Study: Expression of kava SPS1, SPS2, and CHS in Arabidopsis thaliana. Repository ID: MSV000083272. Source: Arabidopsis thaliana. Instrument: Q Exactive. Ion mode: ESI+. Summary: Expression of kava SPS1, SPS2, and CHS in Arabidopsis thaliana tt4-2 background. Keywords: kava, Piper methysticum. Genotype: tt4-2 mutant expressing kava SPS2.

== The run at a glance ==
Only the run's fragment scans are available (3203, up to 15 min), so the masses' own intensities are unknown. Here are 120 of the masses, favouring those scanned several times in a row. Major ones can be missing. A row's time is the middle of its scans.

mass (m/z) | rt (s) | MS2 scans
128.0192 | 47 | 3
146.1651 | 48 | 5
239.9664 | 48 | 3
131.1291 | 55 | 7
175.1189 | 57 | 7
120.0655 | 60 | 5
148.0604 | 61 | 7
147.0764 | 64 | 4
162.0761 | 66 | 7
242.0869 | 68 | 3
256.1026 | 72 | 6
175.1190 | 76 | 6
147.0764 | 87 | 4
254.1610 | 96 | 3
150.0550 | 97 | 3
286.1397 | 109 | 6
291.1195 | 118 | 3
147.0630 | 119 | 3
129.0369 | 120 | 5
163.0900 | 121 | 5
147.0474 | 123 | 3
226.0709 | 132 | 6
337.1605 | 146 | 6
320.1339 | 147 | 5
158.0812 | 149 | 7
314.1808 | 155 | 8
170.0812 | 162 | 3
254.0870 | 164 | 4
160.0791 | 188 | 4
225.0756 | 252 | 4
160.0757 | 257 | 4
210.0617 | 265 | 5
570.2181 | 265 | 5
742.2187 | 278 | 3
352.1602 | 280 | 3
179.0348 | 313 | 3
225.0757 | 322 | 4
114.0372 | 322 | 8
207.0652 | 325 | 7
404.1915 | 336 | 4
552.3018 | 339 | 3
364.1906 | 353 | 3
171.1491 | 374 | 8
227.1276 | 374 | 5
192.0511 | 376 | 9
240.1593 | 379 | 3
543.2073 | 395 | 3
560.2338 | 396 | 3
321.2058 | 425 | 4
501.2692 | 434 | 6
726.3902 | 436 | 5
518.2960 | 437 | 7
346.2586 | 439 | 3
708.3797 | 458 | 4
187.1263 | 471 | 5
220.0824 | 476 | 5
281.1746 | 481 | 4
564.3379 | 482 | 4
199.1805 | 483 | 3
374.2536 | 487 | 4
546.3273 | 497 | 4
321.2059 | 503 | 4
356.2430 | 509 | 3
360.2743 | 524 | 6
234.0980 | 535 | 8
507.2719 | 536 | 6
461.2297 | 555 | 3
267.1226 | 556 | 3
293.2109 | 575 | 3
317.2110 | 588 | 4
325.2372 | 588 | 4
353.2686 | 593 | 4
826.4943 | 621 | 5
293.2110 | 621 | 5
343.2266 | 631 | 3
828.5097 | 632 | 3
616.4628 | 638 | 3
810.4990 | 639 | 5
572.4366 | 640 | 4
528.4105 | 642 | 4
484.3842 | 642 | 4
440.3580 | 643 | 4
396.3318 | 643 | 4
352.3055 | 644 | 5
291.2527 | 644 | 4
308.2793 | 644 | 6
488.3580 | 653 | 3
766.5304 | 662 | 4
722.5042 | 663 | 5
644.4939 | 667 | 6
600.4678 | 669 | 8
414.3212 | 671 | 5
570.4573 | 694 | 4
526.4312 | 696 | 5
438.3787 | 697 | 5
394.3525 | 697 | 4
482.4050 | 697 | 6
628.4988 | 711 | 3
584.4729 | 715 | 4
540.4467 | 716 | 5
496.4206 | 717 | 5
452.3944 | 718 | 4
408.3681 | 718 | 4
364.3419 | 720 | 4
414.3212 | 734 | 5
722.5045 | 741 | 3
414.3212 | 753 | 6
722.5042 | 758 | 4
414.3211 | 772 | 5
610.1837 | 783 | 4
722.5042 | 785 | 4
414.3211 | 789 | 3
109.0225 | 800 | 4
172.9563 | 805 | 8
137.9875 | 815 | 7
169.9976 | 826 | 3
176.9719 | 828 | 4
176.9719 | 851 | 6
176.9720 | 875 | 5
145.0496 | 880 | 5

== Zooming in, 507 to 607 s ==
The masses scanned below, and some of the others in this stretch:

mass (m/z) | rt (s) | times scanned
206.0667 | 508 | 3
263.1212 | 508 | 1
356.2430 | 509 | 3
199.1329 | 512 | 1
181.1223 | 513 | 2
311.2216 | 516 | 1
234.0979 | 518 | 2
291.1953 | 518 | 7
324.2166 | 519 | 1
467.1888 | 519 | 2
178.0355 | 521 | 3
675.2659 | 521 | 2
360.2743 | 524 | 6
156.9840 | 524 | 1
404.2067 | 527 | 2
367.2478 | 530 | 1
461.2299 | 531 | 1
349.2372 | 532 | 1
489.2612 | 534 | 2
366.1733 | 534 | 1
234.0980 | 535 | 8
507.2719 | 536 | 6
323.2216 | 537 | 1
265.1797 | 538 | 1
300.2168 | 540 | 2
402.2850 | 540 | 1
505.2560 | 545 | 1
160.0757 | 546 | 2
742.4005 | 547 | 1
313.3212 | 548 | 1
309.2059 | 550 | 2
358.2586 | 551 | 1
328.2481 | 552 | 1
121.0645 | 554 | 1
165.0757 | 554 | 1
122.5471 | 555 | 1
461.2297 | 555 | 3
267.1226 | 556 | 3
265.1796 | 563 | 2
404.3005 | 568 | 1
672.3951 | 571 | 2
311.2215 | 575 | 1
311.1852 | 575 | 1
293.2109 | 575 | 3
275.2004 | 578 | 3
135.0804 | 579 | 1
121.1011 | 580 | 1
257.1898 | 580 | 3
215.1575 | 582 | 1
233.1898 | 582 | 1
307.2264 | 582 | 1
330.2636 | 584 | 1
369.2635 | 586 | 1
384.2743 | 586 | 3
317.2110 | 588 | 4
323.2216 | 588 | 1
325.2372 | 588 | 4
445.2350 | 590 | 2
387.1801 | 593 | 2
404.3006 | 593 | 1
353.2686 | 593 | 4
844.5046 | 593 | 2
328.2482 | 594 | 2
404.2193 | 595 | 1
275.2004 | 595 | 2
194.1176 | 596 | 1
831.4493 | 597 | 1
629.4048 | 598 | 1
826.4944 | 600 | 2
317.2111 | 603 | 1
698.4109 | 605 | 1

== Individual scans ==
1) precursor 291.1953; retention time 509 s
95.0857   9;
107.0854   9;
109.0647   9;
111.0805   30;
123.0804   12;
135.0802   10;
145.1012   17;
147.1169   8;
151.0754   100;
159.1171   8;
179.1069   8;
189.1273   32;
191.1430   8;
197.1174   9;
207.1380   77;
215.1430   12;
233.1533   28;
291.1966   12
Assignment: Ion formula C18H27O3+; adduct and structure open.
Annotated peaks:
- 95.0857 C7H11+ loss of C11H16O3
- 107.0854 C8H11+ loss of C10H16O3
- 109.0647 C7H9O+ loss of C11H18O2
- 111.0805 C7H11O+ loss of C11H16O2
- 123.0804 C8H11O+ loss of C10H16O2
- 135.0802 C9H11O+ loss of C9H16O2
- 145.1012 C11H13+ loss of C7H14O3
- 147.1169 C11H15+ loss of C7H12O3
- 151.0754 C9H11O2+ loss of C9H16O
- 159.1171 C12H15+ loss of C6H12O3
- 179.1069 C11H15O2+ loss of C7H12O
- 189.1273 C13H17O+ loss of C5H10O2
- 191.1430 C13H19O+ loss of C5H8O2
- 197.1174 C11H17O3+ loss of C7H10
- 207.1380 C13H19O2+ loss of C5H8O
- 215.1430 C15H19O+ loss of C3H8O2
- 233.1533 C15H21O2+ loss of C3H6O
- 291.1966 C18H27O3+ (precursor)

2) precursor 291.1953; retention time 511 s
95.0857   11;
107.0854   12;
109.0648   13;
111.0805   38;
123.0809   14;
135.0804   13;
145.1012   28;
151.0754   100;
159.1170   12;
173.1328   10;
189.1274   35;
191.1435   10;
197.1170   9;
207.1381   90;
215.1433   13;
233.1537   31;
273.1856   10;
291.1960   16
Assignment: Ion formula C18H27O3+; adduct and structure open.
Annotated peaks:
- 95.0857 C7H11+ loss of C11H16O3
- 107.0854 C8H11+ loss of C10H16O3
- 109.0648 C7H9O+ loss of C11H18O2
- 111.0805 C7H11O+ loss of C11H16O2
- 123.0809 C8H11O+ loss of C10H16O2
- 135.0804 C9H11O+ loss of C9H16O2
- 145.1012 C11H13+ loss of C7H14O3
- 151.0754 C9H11O2+ loss of C9H16O
- 159.1170 C12H15+ loss of C6H12O3
- 173.1328 C13H17+ loss of C5H10O3
- 189.1274 C13H17O+ loss of C5H10O2
- 191.1435 C13H19O+ loss of C5H8O2
- 197.1170 C11H17O3+ loss of C7H10
- 207.1381 C13H19O2+ loss of C5H8O
- 215.1433 C15H19O+ loss of C3H8O2
- 233.1537 C15H21O2+ loss of C3H6O
- 273.1856 C18H25O2+ loss of H2O
- 291.1960 C18H27O3+ (precursor)

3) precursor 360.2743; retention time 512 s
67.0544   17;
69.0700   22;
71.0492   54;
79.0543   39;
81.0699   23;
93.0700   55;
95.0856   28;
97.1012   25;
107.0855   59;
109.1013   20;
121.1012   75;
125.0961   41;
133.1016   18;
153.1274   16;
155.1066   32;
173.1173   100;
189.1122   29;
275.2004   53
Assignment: Ion formula C19H38NO5+; adduct and structure open. Class: Fatty Acyls.
Annotated peaks:
- 67.0544 C5H7+
- 69.0700 C5H9+
- 71.0492 C4H7O+
- 79.0543 C6H7+
- 81.0699 C6H9+
- 93.0700 C7H9+
- 95.0856 C7H11+
- 97.1012 C7H13+
- 107.0855 C8H11+
- 109.1013 C8H13+
- 121.1012 C9H13+
- 125.0961 C8H13O+
- 133.1016 C10H13+
- 153.1274 C10H17O+
- 155.1066 C9H15O2+
- 173.1173 C9H17O3+ loss of C10H21NO2
- 189.1122 C9H17O4+ loss of C10H21NO
- 275.2004 C18H27O2+

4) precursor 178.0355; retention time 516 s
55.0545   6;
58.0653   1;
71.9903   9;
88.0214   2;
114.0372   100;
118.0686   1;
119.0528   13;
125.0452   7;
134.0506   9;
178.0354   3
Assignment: [M+H]+ of sulforaphane (C6H11NOS2); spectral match. CS(=O)CCCCN=C=S Stereochemistry is not determined. Belongs to Organosulfur compounds > Sulfoxides.
Annotated peaks:
- 55.0545 C4H7+ loss of C2H5NOS2
- 71.9903 C2H2NS+ loss of C4H10OS
- 114.0372 C5H8NS+ from *CCCCN=C=S
- 118.0686 C5H12NS+ loss of COS
- 119.0528 C5H11OS+ from *CCCCS(C)=O
- 178.0354 C6H12NOS2+ (precursor)

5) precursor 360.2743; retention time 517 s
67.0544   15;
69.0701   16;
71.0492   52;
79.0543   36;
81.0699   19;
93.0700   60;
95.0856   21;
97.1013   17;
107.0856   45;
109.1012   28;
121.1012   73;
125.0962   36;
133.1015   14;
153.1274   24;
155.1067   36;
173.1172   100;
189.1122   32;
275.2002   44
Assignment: Likely formula C19H34O5 ([M+NH4]+, ion C19H38NO5+). Class: Fatty Acyls.
Annotated peaks:
- 67.0544 C5H7+
- 69.0701 C5H9+
- 71.0492 C4H7O+
- 79.0543 C6H7+
- 81.0699 C6H9+
- 93.0700 C7H9+
- 95.0856 C7H11+
- 97.1013 C7H13+
- 107.0856 C8H11+
- 109.1012 C8H13+
- 121.1012 C9H13+
- 125.0962 C8H13O+
- 133.1015 C10H13+
- 153.1274 C10H17O+
- 155.1067 C9H15O2+
- 173.1172 C9H17O3+ loss of C10H21NO2
- 189.1122 C9H17O4+ loss of C10H21NO
- 275.2002 C18H27O2+

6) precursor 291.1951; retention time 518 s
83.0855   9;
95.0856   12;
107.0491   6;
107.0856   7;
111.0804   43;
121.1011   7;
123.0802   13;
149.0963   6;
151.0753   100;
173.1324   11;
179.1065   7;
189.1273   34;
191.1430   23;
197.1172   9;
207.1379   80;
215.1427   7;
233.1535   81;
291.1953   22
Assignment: Ion formula C18H27O3+; adduct and structure open.
Annotated peaks:
- 83.0855 C6H11+
- 95.0856 C7H11+ loss of C11H16O3
- 107.0491 C7H7O+ loss of C11H20O2
- 107.0856 C8H11+ loss of C10H16O3
- 111.0804 C7H11O+ loss of C11H16O2
- 121.1011 C9H13+ loss of C9H14O3
- 123.0802 C8H11O+ loss of C10H16O2
- 149.0963 C10H13O+ loss of C8H14O2
- 151.0753 C9H11O2+ loss of C9H16O
- 173.1324 C13H17+ loss of C5H10O3
- 179.1065 C11H15O2+ loss of C7H12O
- 189.1273 C13H17O+ loss of C5H10O2
- 191.1430 C13H19O+ loss of C5H8O2
- 197.1172 C11H17O3+ loss of C7H10
- 207.1379 C13H19O2+ loss of C5H8O
- 215.1427 C15H19O+ loss of C3H8O2
- 233.1535 C15H21O2+ loss of C3H6O
- 291.1953 C18H27O3+ (precursor)

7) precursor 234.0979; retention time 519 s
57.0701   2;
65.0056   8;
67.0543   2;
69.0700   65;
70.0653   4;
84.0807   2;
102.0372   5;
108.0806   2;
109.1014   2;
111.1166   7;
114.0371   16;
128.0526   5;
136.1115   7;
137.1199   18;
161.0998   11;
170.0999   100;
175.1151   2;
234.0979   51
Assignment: Level 3: C10H19NOS2 | [M+H]+ | 1-isothiocyanato-8-methanesulfinyloctane or isomer | CS(=O)CCCCCCCCN=C=S. (Sulfoxides).
Annotated peaks:
- 114.0371 C5H8NS+ loss of C5H12OS
- 128.0526 C6H10NS+ loss of C4H10OS
- 136.1115 C9H14N+
- 161.0998 C8H17OS+ loss of C2H3NS
- 170.0999 C9H16NS+ loss of CH4OS
- 175.1151 C9H19OS+ loss of CHNS
- 234.0979 C10H20NOS2+ (precursor)

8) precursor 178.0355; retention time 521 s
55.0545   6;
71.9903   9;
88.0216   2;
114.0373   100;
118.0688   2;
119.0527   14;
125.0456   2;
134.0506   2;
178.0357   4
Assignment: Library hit: sulforaphane; C6H11NOS2; [M+H]+; CS(=O)CCCCN=C=S. No standard was run, so an isomer is possible. Belongs to Organosulfur compounds > Sulfoxides.
Annotated peaks:
- 55.0545 C4H7+ loss of C2H5NOS2
- 71.9903 C2H2NS+ loss of C4H10OS
- 114.0373 C5H8NS+ from *CCCCN=C=S
- 118.0688 C5H12NS+ loss of COS
- 119.0527 C5H11OS+ from *CCCCS(C)=O
- 178.0357 C6H12NOS2+ (precursor)

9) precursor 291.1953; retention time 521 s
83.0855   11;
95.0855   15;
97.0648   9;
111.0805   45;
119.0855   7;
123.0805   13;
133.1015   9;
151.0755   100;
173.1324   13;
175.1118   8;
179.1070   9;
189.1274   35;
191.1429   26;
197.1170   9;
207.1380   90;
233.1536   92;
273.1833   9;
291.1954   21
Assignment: Ion formula C18H27O3+; adduct and structure open.
Annotated peaks:
- 83.0855 C6H11+
- 95.0855 C7H11+ loss of C11H16O3
- 97.0648 C6H9O+ loss of C12H18O2
- 111.0805 C7H11O+ loss of C11H16O2
- 119.0855 C9H11+ loss of C9H16O3
- 123.0805 C8H11O+ loss of C10H16O2
- 133.1015 C10H13+ loss of C8H14O3
- 151.0755 C9H11O2+ loss of C9H16O
- 173.1324 C13H17+ loss of C5H10O3
- 175.1118 C12H15O+ loss of C6H12O2
- 179.1070 C11H15O2+ loss of C7H12O
- 189.1274 C13H17O+ loss of C5H10O2
- 191.1429 C13H19O+ loss of C5H8O2
- 197.1170 C11H17O3+ loss of C7H10
- 207.1380 C13H19O2+ loss of C5H8O
- 233.1536 C15H21O2+ loss of C3H6O
- 291.1954 C18H27O3+ (precursor)

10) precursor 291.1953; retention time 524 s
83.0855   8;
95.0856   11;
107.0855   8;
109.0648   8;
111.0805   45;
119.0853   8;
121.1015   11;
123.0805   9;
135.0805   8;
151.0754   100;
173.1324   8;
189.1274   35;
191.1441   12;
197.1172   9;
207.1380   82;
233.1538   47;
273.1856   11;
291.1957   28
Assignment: Ion formula C18H27O3+; adduct and structure open.
Annotated peaks:
- 83.0855 C6H11+
- 95.0856 C7H11+ loss of C11H16O3
- 107.0855 C8H11+ loss of C10H16O3
- 109.0648 C7H9O+ loss of C11H18O2
- 111.0805 C7H11O+ loss of C11H16O2
- 119.0853 C9H11+ loss of C9H16O3
- 121.1015 C9H13+ loss of C9H14O3
- 123.0805 C8H11O+ loss of C10H16O2
- 135.0805 C9H11O+ loss of C9H16O2
- 151.0754 C9H11O2+ loss of C9H16O
- 173.1324 C13H17+ loss of C5H10O3
- 189.1274 C13H17O+ loss of C5H10O2
- 191.1441 C13H19O+ loss of C5H8O2
- 197.1172 C11H17O3+ loss of C7H10
- 207.1380 C13H19O2+ loss of C5H8O
- 233.1538 C15H21O2+ loss of C3H6O
- 273.1856 C18H25O2+ loss of H2O
- 291.1957 C18H27O3+ (precursor)

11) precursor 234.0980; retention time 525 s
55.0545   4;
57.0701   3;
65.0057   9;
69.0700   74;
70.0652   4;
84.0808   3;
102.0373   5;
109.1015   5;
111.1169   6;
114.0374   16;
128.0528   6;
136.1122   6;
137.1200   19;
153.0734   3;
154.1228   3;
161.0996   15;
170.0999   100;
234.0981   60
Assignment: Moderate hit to 1-isothiocyanato-8-methanesulfinyloctane, CS(=O)CCCCCCCCN=C=S; C10H19NOS2 as [M+H]+. The formula is firmer than the structure. (Organosulfur compounds > Sulfoxides).
Annotated peaks:
- 114.0374 C5H8NS+ loss of C5H12OS
- 128.0528 C6H10NS+ loss of C4H10OS
- 136.1122 C9H14N+
- 153.0734 C9H13S+
- 161.0996 C8H17OS+ loss of C2H3NS
- 170.0999 C9H16NS+ loss of CH4OS
- 234.0981 C10H20NOS2+ (precursor)

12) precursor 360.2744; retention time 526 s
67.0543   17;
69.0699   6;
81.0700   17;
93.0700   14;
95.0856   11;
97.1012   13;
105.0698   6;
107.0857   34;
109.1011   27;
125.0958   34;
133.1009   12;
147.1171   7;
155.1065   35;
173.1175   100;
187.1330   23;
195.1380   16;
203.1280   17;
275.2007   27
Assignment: Ion formula C19H38NO5+; adduct and structure open. Class: Fatty Acyls.
Annotated peaks:
- 67.0543 C5H7+
- 69.0699 C5H9+
- 81.0700 C6H9+
- 93.0700 C7H9+
- 95.0856 C7H11+
- 97.1012 C7H13+
- 105.0698 C8H9+
- 107.0857 C8H11+
- 109.1011 C8H13+
- 125.0958 C8H13O+
- 133.1009 C10H13+
- 147.1171 C11H15+
- 155.1065 C9H15O2+
- 173.1175 C9H17O3+ loss of C10H21NO2
- 187.1330 C10H19O3+ loss of C9H19NO2
- 195.1380 C12H19O2+
- 203.1280 C10H19O4+ loss of C9H19NO
- 275.2007 C18H27O2+

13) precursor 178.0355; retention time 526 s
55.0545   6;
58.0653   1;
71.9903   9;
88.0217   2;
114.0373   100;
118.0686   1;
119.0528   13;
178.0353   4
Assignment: C6H11NOS2, seen as [M+H]+. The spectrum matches sulforaphane, CS(=O)CCCCN=C=S (MSI level 2). Class: Organosulfur compounds > Sulfoxides.
Annotated peaks:
- 55.0545 C4H7+ loss of C2H5NOS2
- 71.9903 C2H2NS+ loss of C4H10OS
- 114.0373 C5H8NS+ from *CCCCN=C=S
- 118.0686 C5H12NS+ loss of COS
- 119.0528 C5H11OS+ from *CCCCS(C)=O
- 178.0353 C6H12NOS2+ (precursor)

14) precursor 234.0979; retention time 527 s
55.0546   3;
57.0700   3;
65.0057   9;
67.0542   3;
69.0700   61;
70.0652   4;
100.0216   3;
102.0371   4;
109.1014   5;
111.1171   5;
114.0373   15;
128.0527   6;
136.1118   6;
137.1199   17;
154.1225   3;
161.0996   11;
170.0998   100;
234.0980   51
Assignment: Formula C10H19NOS2, ion [M+H]+. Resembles 1-isothiocyanato-8-methanesulfinyloctane (CS(=O)CCCCCCCCN=C=S) but not peak for peak; possibly an isomer. Class: Organosulfur compounds > Sulfoxides.
Annotated peaks:
- 114.0373 C5H8NS+ loss of C5H12OS
- 128.0527 C6H10NS+ loss of C4H10OS
- 136.1118 C9H14N+
- 161.0996 C8H17OS+ loss of C2H3NS
- 170.0998 C9H16NS+ loss of CH4OS
- 234.0980 C10H20NOS2+ (precursor)

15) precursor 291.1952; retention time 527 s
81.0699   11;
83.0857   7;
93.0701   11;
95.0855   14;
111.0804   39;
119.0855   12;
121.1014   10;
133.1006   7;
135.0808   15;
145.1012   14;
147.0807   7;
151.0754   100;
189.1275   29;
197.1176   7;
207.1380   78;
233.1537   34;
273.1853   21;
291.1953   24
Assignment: Ion formula C18H27O3+; adduct and structure open.
Annotated peaks:
- 81.0699 C6H9+
- 83.0857 C6H11+
- 93.0701 C7H9+ loss of C11H18O3
- 95.0855 C7H11+ loss of C11H16O3
- 111.0804 C7H11O+ loss of C11H16O2
- 119.0855 C9H11+ loss of C9H16O3
- 121.1014 C9H13+ loss of C9H14O3
- 133.1006 C10H13+ loss of C8H14O3
- 135.0808 C9H11O+ loss of C9H16O2
- 145.1012 C11H13+ loss of C7H14O3
- 147.0807 C10H11O+ loss of C8H16O2
- 151.0754 C9H11O2+ loss of C9H16O
- 189.1275 C13H17O+ loss of C5H10O2
- 197.1176 C11H17O3+ loss of C7H10
- 207.1380 C13H19O2+ loss of C5H8O
- 233.1537 C15H21O2+ loss of C3H6O
- 273.1853 C18H25O2+ loss of H2O
- 291.1953 C18H27O3+ (precursor)

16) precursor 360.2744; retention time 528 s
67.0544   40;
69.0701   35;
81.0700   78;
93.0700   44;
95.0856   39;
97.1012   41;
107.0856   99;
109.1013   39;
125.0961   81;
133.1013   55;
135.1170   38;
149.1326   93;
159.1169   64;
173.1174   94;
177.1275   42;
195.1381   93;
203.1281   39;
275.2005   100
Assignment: Ion formula C19H38NO5+; adduct and structure open. Class: Fatty Acyls.
Annotated peaks:
- 67.0544 C5H7+
- 69.0701 C5H9+
- 81.0700 C6H9+
- 93.0700 C7H9+
- 95.0856 C7H11+
- 97.1012 C7H13+
- 107.0856 C8H11+
- 109.1013 C8H13+
- 125.0961 C8H13O+
- 133.1013 C10H13+
- 135.1170 C10H15+
- 149.1326 C11H17+
- 159.1169 C12H15+
- 173.1174 C9H17O3+ loss of C10H21NO2
- 177.1275 C12H17O+
- 195.1381 C12H19O2+
- 203.1281 C10H19O4+ loss of C9H19NO
- 275.2005 C18H27O2+

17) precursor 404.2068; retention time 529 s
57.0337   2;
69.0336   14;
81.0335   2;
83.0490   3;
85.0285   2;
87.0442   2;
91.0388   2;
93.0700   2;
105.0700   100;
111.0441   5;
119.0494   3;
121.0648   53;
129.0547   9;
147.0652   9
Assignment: Likely formula C22H26O6 ([M+NH4]+, ion C22H30NO6+).
Ranked candidates for C22H26O6 [M+NH4]+:
- Cc1ccc(C2OC3COC(c4ccc(C)cc4)OC3C(C(O)CO)O2)cc1 0.47
- Cc1ccc(C2OCC(C(O)C(O)C3COC(c4ccc(C)cc4)O3)O2)cc1 0.09
- Cc1ccccc1C1OC2COC(c3ccccc3C)OC2C(C(O)CO)O1 0.04
- Cc1ccc(C2OCC(C3OC(c4ccc(C)cc4)OC3C(O)CO)O2)cc1 0.03
- other 0.37
Annotated peaks:
- 69.0336 C4H5O+
- 105.0700 C8H9+
- 111.0441 C6H7O2+
- 121.0648 C8H9O+
- 129.0547 C6H9O3+
- 147.0652 C6H11O4+

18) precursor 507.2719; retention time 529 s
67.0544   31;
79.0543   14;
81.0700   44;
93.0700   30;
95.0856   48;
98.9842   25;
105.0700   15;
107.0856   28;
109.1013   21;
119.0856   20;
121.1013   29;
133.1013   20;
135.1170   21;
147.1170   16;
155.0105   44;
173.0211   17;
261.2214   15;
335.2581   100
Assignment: Lipid LPG 18:3 (C24H43O9P, [M+H]+); chains and positions are not fixed.
Annotated peaks:
- 67.0544 C5H7+
- 79.0543 C6H7+
- 81.0700 C6H9+
- 93.0700 C7H9+
- 95.0856 C7H11+
- 98.9842 H4O4P+
- 105.0700 C8H9+
- 107.0856 C8H11+
- 109.1013 C8H13+
- 119.0856 C9H11+
- 121.1013 C9H13+
- 133.1013 C10H13+
- 135.1170 C10H15+
- 147.1170 C11H15+
- 155.0105 C3H8O5P+
- 173.0211 C3H10O6P+
- 261.2214 C18H29O+
- 335.2581 C21H35O3+ loss of C3H9O6P

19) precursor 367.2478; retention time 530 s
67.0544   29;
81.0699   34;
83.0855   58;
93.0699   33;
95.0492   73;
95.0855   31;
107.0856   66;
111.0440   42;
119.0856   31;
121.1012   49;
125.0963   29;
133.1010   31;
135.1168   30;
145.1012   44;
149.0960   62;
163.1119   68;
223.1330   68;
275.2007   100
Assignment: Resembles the [M+H-H2O]+ spectrum of FA 18:2;O3 (m/z 311.2217); the precursor differs by +C3H4O. Ion formula C21H35O5+. The link is tentative.
Annotated peaks:
- 67.0544 C5H7+
- 81.0699 C6H9+
- 83.0855 C6H11+
- 93.0699 C7H9+
- 95.0492 C6H7O+
- 95.0855 C7H11+
- 107.0856 C8H11+
- 119.0856 C9H11+
- 121.1012 C9H13+
- 125.0963 C8H13O+
- 133.1010 C10H13+
- 135.1168 C10H15+
- 145.1012 C11H13+
- 149.0960 C10H13O+
- 163.1119 C11H15O+
- 275.2007 C18H27O2+ loss of C3H8O3

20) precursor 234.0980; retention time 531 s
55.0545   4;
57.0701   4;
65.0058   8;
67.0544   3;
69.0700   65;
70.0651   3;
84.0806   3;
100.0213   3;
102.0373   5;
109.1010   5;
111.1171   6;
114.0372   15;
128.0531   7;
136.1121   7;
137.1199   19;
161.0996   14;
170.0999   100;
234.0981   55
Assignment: Formula C10H19NOS2, ion [M+H]+. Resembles 1-isothiocyanato-8-methanesulfinyloctane (S=C=NCCCCCCCCS(C)=O) but not peak for peak; possibly an isomer. (Organosulfur compounds / Sulfoxides).
Annotated peaks:
- 114.0372 C5H8NS+ loss of C5H12OS
- 128.0531 C6H10NS+ loss of C4H10OS
- 136.1121 C9H14N+
- 161.0996 C8H17OS+ loss of C2H3NS
- 170.0999 C9H16NS+ loss of CH4OS
- 234.0981 C10H20NOS2+ (precursor)

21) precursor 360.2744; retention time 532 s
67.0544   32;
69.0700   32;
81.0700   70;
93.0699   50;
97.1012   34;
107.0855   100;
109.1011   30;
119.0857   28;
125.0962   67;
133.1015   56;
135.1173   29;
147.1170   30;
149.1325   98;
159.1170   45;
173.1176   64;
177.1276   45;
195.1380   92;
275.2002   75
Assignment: Likely formula C19H34O5 ([M+NH4]+, ion C19H38NO5+). Class: Fatty Acyls.
Annotated peaks:
- 67.0544 C5H7+
- 69.0700 C5H9+
- 81.0700 C6H9+
- 93.0699 C7H9+
- 97.1012 C7H13+
- 107.0855 C8H11+
- 109.1011 C8H13+
- 119.0857 C9H11+
- 125.0962 C8H13O+
- 133.1015 C10H13+
- 135.1173 C10H15+
- 147.1170 C11H15+
- 149.1325 C11H17+
- 159.1170 C12H15+
- 173.1176 C9H17O3+ loss of C10H21NO2
- 177.1276 C12H17O+
- 195.1380 C12H19O2+
- 275.2002 C18H27O2+

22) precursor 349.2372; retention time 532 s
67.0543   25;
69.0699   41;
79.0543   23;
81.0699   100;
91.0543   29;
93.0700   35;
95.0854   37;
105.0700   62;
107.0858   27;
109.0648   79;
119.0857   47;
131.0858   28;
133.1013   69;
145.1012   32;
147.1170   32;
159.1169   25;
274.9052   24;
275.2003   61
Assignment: Ion formula C21H33O4+; adduct and structure open.
Annotated peaks:
- 67.0543 C5H7+
- 69.0699 C5H9+
- 79.0543 C6H7+
- 81.0699 C6H9+
- 91.0543 C7H7+
- 93.0700 C7H9+
- 95.0854 C7H11+
- 105.0700 C8H9+
- 107.0858 C8H11+
- 109.0648 C7H9O+
- 119.0857 C9H11+
- 131.0858 C10H11+
- 133.1013 C10H13+
- 145.1012 C11H13+
- 147.1170 C11H15+
- 159.1169 C12H15+ loss of C9H18O4
- 275.2003 C18H27O2+ loss of C3H6O2

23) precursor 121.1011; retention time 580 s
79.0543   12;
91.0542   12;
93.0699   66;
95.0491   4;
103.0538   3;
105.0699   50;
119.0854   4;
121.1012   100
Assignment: Ion formula C9H13+; adduct and structure open.
Annotated peaks:
- 79.0543 C6H7+ loss of C3H6
- 91.0542 C7H7+ loss of C2H6
- 93.0699 C7H9+ loss of C2H4
- 105.0699 C8H9+ loss of CH4
- 121.1012 C9H13+ (precursor)

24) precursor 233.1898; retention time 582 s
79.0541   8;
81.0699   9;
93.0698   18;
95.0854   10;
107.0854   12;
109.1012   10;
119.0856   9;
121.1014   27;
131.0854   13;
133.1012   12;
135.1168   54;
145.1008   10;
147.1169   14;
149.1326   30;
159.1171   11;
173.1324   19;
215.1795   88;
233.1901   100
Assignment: Ion formula C16H25O+; adduct and structure open.
Annotated peaks:
- 79.0541 C6H7+ loss of C10H18O
- 81.0699 C6H9+ loss of C10H16O
- 93.0698 C7H9+ loss of C9H16O
- 95.0854 C7H11+ loss of C9H14O
- 107.0854 C8H11+ loss of C8H14O
- 109.1012 C8H13+ loss of C8H12O
- 119.0856 C9H11+ loss of C7H14O
- 121.1014 C9H13+ loss of C7H12O
- 131.0854 C10H11+ loss of C6H14O
- 133.1012 C10H13+ loss of C6H12O
- 135.1168 C10H15+ loss of C6H10O
- 145.1008 C11H13+ loss of C5H12O
- 147.1169 C11H15+ loss of C5H10O
- 149.1326 C11H17+ loss of C5H8O
- 159.1171 C12H15+ loss of C4H10O
- 173.1324 C13H17+ loss of C3H8O
- 215.1795 C16H23+ loss of H2O
- 233.1901 C16H25O+ (precursor)

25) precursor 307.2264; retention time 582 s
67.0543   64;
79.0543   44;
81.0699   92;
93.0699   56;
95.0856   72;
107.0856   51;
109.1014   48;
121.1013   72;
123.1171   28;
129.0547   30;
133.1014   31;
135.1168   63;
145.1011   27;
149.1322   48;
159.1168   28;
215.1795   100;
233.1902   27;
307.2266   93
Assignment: Ion formula C19H31O3+; adduct and structure open.
Annotated peaks:
- 67.0543 C5H7+
- 79.0543 C6H7+
- 81.0699 C6H9+
- 93.0699 C7H9+
- 95.0856 C7H11+
- 107.0856 C8H11+
- 109.1014 C8H13+ loss of C11H18O3
- 121.1013 C9H13+ loss of C10H18O3
- 123.1171 C9H15+ loss of C10H16O3
- 129.0547 C6H9O3+ loss of C13H22
- 133.1014 C10H13+ loss of C9H18O3
- 135.1168 C10H15+ loss of C9H16O3
- 145.1011 C11H13+ loss of C8H18O3
- 149.1322 C11H17+ loss of C8H14O3
- 159.1168 C12H15+ loss of C7H16O3
- 215.1795 C16H23+ loss of C3H8O3
- 233.1902 C16H25O+ loss of C3H6O2
- 307.2266 C19H31O3+ (precursor)

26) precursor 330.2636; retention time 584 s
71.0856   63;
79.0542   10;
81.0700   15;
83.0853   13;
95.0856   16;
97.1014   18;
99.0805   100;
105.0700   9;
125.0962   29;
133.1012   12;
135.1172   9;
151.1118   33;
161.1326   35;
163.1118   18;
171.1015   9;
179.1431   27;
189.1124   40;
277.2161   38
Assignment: Ion formula C18H36NO4+; adduct and structure open.
Annotated peaks:
- 71.0856 C5H11+
- 79.0542 C6H7+
- 81.0700 C6H9+
- 83.0853 C6H11+
- 95.0856 C7H11+
- 97.1014 C7H13+
- 99.0805 C6H11O+
- 105.0700 C8H9+
- 125.0962 C8H13O+
- 133.1012 C10H13+
- 135.1172 C10H15+
- 151.1118 C10H15O+
- 161.1326 C12H17+
- 163.1118 C11H15O+
- 171.1015 C9H15O3+ loss of C9H21NO
- 179.1431 C12H19O+
- 189.1124 C9H17O4+ loss of C9H19N
- 277.2161 C18H29O2+ loss of 2 H2O + NH3

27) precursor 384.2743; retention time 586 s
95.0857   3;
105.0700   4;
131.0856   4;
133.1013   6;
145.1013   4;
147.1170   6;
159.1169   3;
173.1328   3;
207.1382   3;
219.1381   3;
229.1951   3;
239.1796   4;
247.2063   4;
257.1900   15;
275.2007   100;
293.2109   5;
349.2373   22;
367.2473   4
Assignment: Ion formula C21H38NO5+; adduct and structure open. Class: Fatty Acyls.
Annotated peaks:
- 133.1013 C10H13+
- 145.1013 C11H13+
- 147.1170 C11H15+
- 239.1796 C18H23+
- 247.2063 C17H27O+ loss of C4H11NO4
- 257.1900 C18H25O+
- 275.2007 C18H27O2+
- 293.2109 C18H29O3+ loss of C3H9NO2
- 349.2373 C21H33O4+ loss of H2O + NH3

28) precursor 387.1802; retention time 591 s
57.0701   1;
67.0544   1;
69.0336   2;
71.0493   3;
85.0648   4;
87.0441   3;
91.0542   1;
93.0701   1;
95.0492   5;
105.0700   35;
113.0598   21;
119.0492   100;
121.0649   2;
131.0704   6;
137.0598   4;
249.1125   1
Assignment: Ion formula C22H27O6+; adduct and structure open. Class: Benzene and substituted derivatives.
Annotated peaks:
- 85.0648 C5H9O+
- 95.0492 C6H7O+
- 105.0700 C8H9+
- 113.0598 C6H9O2+
- 119.0492 C8H7O+
- 131.0704 C6H11O3+

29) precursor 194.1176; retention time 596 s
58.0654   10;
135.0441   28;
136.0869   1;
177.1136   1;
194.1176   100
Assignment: Likely formula C11H15NO2 ([M+H]+, ion C11H16NO2+).
Ranked candidates for C11H15NO2 [M+H]+:
- 1,3-Benzodioxolylbutanamine, CCC(N)Cc1ccc2c(c1)OCO2 0.13
- other 0.87
Annotated peaks:
- 58.0654 C3H8N+ loss of C8H8O2
- 135.0441 C8H7O2+ loss of C3H9N
- 194.1176 C11H16NO2+ (precursor)

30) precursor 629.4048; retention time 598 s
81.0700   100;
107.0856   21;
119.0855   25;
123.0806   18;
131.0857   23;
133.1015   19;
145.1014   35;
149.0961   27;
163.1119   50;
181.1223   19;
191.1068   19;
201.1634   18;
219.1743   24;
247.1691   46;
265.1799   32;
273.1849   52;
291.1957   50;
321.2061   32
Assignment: Ion formula C37H57O8+; adduct and structure open.
Annotated peaks:
- 81.0700 C6H9+
- 107.0856 C8H11+
- 119.0855 C9H11+
- 123.0806 C8H11O+
- 131.0857 C10H11+
- 133.1015 C10H13+
- 145.1014 C11H13+
- 149.0961 C10H13O+
- 163.1119 C11H15O+
- 181.1223 C11H17O2+
- 191.1068 C12H15O2+
- 201.1634 C15H21+
- 219.1743 C15H23O+
- 247.1691 C16H23O2+
- 265.1799 C16H25O3+
- 273.1849 C18H25O2+
- 291.1957 C18H27O3+
- 321.2061 C19H29O4+

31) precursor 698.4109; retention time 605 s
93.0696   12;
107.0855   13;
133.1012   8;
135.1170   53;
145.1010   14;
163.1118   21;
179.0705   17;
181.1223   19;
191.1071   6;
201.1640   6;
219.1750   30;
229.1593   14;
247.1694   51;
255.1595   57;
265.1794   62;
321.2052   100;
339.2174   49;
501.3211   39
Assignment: Likely formula C36H56O12 ([M+NH4]+, ion C36H60NO12+).
Annotated peaks:
- 93.0696 C7H9+
- 107.0855 C8H11+
- 133.1012 C10H13+
- 135.1170 C10H15+
- 145.1010 C11H13+
- 163.1118 C11H15O+
- 179.0705 C10H11O3+
- 181.1223 C11H17O2+
- 191.1071 C12H15O2+
- 201.1640 C15H21+
- 219.1750 C15H23O+
- 229.1593 C16H21O+
- 247.1694 C16H23O2+
- 255.1595 C14H23O4+
- 265.1794 C16H25O3+
- 339.2174 C19H31O5+
- 501.3211 C30H45O6+ loss of C6H15NO6

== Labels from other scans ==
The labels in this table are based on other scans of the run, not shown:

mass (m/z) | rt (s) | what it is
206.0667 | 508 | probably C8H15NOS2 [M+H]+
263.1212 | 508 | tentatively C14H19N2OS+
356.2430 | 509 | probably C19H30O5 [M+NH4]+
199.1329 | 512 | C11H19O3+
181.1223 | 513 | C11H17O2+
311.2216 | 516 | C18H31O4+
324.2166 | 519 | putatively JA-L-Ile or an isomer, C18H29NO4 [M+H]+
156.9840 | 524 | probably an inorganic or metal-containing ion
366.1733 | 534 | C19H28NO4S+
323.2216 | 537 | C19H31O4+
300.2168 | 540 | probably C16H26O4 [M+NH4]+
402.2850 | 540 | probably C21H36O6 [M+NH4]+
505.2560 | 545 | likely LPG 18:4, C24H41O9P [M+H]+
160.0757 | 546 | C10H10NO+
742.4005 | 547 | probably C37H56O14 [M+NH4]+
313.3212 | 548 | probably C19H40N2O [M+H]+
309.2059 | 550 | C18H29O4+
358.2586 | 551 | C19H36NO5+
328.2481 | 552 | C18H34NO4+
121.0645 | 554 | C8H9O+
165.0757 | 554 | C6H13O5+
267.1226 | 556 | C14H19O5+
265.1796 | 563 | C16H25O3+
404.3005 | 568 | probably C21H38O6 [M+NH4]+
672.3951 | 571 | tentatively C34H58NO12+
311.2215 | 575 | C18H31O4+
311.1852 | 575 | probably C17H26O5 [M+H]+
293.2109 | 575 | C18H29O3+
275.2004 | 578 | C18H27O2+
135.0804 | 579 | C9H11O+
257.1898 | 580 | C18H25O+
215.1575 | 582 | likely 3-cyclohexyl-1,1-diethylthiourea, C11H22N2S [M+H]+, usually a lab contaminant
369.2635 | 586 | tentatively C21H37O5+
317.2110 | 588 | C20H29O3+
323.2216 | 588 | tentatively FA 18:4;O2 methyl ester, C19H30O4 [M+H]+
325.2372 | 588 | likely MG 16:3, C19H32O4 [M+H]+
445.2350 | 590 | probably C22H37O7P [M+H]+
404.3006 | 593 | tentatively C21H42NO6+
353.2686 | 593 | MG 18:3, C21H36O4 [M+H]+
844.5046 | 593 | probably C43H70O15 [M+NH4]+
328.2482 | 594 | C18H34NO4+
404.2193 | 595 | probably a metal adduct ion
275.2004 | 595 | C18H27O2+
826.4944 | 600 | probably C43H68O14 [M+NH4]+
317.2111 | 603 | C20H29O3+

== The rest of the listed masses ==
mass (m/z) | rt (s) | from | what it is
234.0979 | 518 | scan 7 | tentatively 1-isothiocyanato-8-methanesulfinyloctane or an isomer, C10H19NOS2 [M+H]+
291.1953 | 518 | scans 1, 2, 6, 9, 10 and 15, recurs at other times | C18H27O3+ (perhaps background, or a peak's tail)
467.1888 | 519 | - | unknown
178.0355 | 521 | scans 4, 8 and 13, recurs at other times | putatively sulforaphane, C6H11NOS2 [M+H]+ (perhaps background, or a peak's tail)
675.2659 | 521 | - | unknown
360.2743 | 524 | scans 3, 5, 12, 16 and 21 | probably C19H34O5 [M+NH4]+
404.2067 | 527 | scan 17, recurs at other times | probably C22H26O6 [M+NH4]+ (perhaps background, or a peak's tail)
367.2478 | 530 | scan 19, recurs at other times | C21H35O5+ (perhaps background, or a peak's tail)
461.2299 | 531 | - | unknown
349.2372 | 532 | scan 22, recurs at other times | C21H33O4+ (perhaps background, or a peak's tail)
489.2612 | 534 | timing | probably [M+H-H2O]+ of the molecule that gives 507.2719 (LPG 18:3)
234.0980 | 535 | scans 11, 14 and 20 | tentatively 1-isothiocyanato-8-methanesulfinyloctane or an isomer, C10H19NOS2 [M+H]+
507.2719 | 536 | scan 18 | LPG 18:3, C24H43O9P [M+H]+
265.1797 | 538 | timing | probably [M+H-H2O]+ of the molecule that gives 300.2168 (C16H26O4)
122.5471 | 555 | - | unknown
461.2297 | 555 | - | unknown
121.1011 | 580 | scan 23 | C9H13+
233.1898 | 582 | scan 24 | C16H25O+
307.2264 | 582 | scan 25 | C19H31O3+
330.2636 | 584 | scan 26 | C18H36NO4+
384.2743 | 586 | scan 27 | C21H38NO5+
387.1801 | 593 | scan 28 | C22H27O6+
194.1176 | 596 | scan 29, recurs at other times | probably C11H15NO2 [M+H]+ (perhaps background, or a peak's tail)
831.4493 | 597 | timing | probably [M+Na]+ of the molecule that gives 826.4944 (C43H68O14)
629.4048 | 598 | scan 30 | C37H57O8+
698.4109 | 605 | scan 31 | probably C36H56O12 [M+NH4]+

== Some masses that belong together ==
- At 536 s, 2 masses probably come from one molecule, LPG 18:3 (C24H43O9P): 507.2719 [M+H]+ and 489.2612 [M+H-H2O]+.
- At 540 s, 2 masses probably come from one molecule, C16H26O4: 300.2168 [M+NH4]+ and 265.1797 [M+H-H2O]+.
- At 600 s, 2 masses probably come from one molecule, C43H68O14: 826.4944 [M+NH4]+ and 831.4493 [M+Na]+.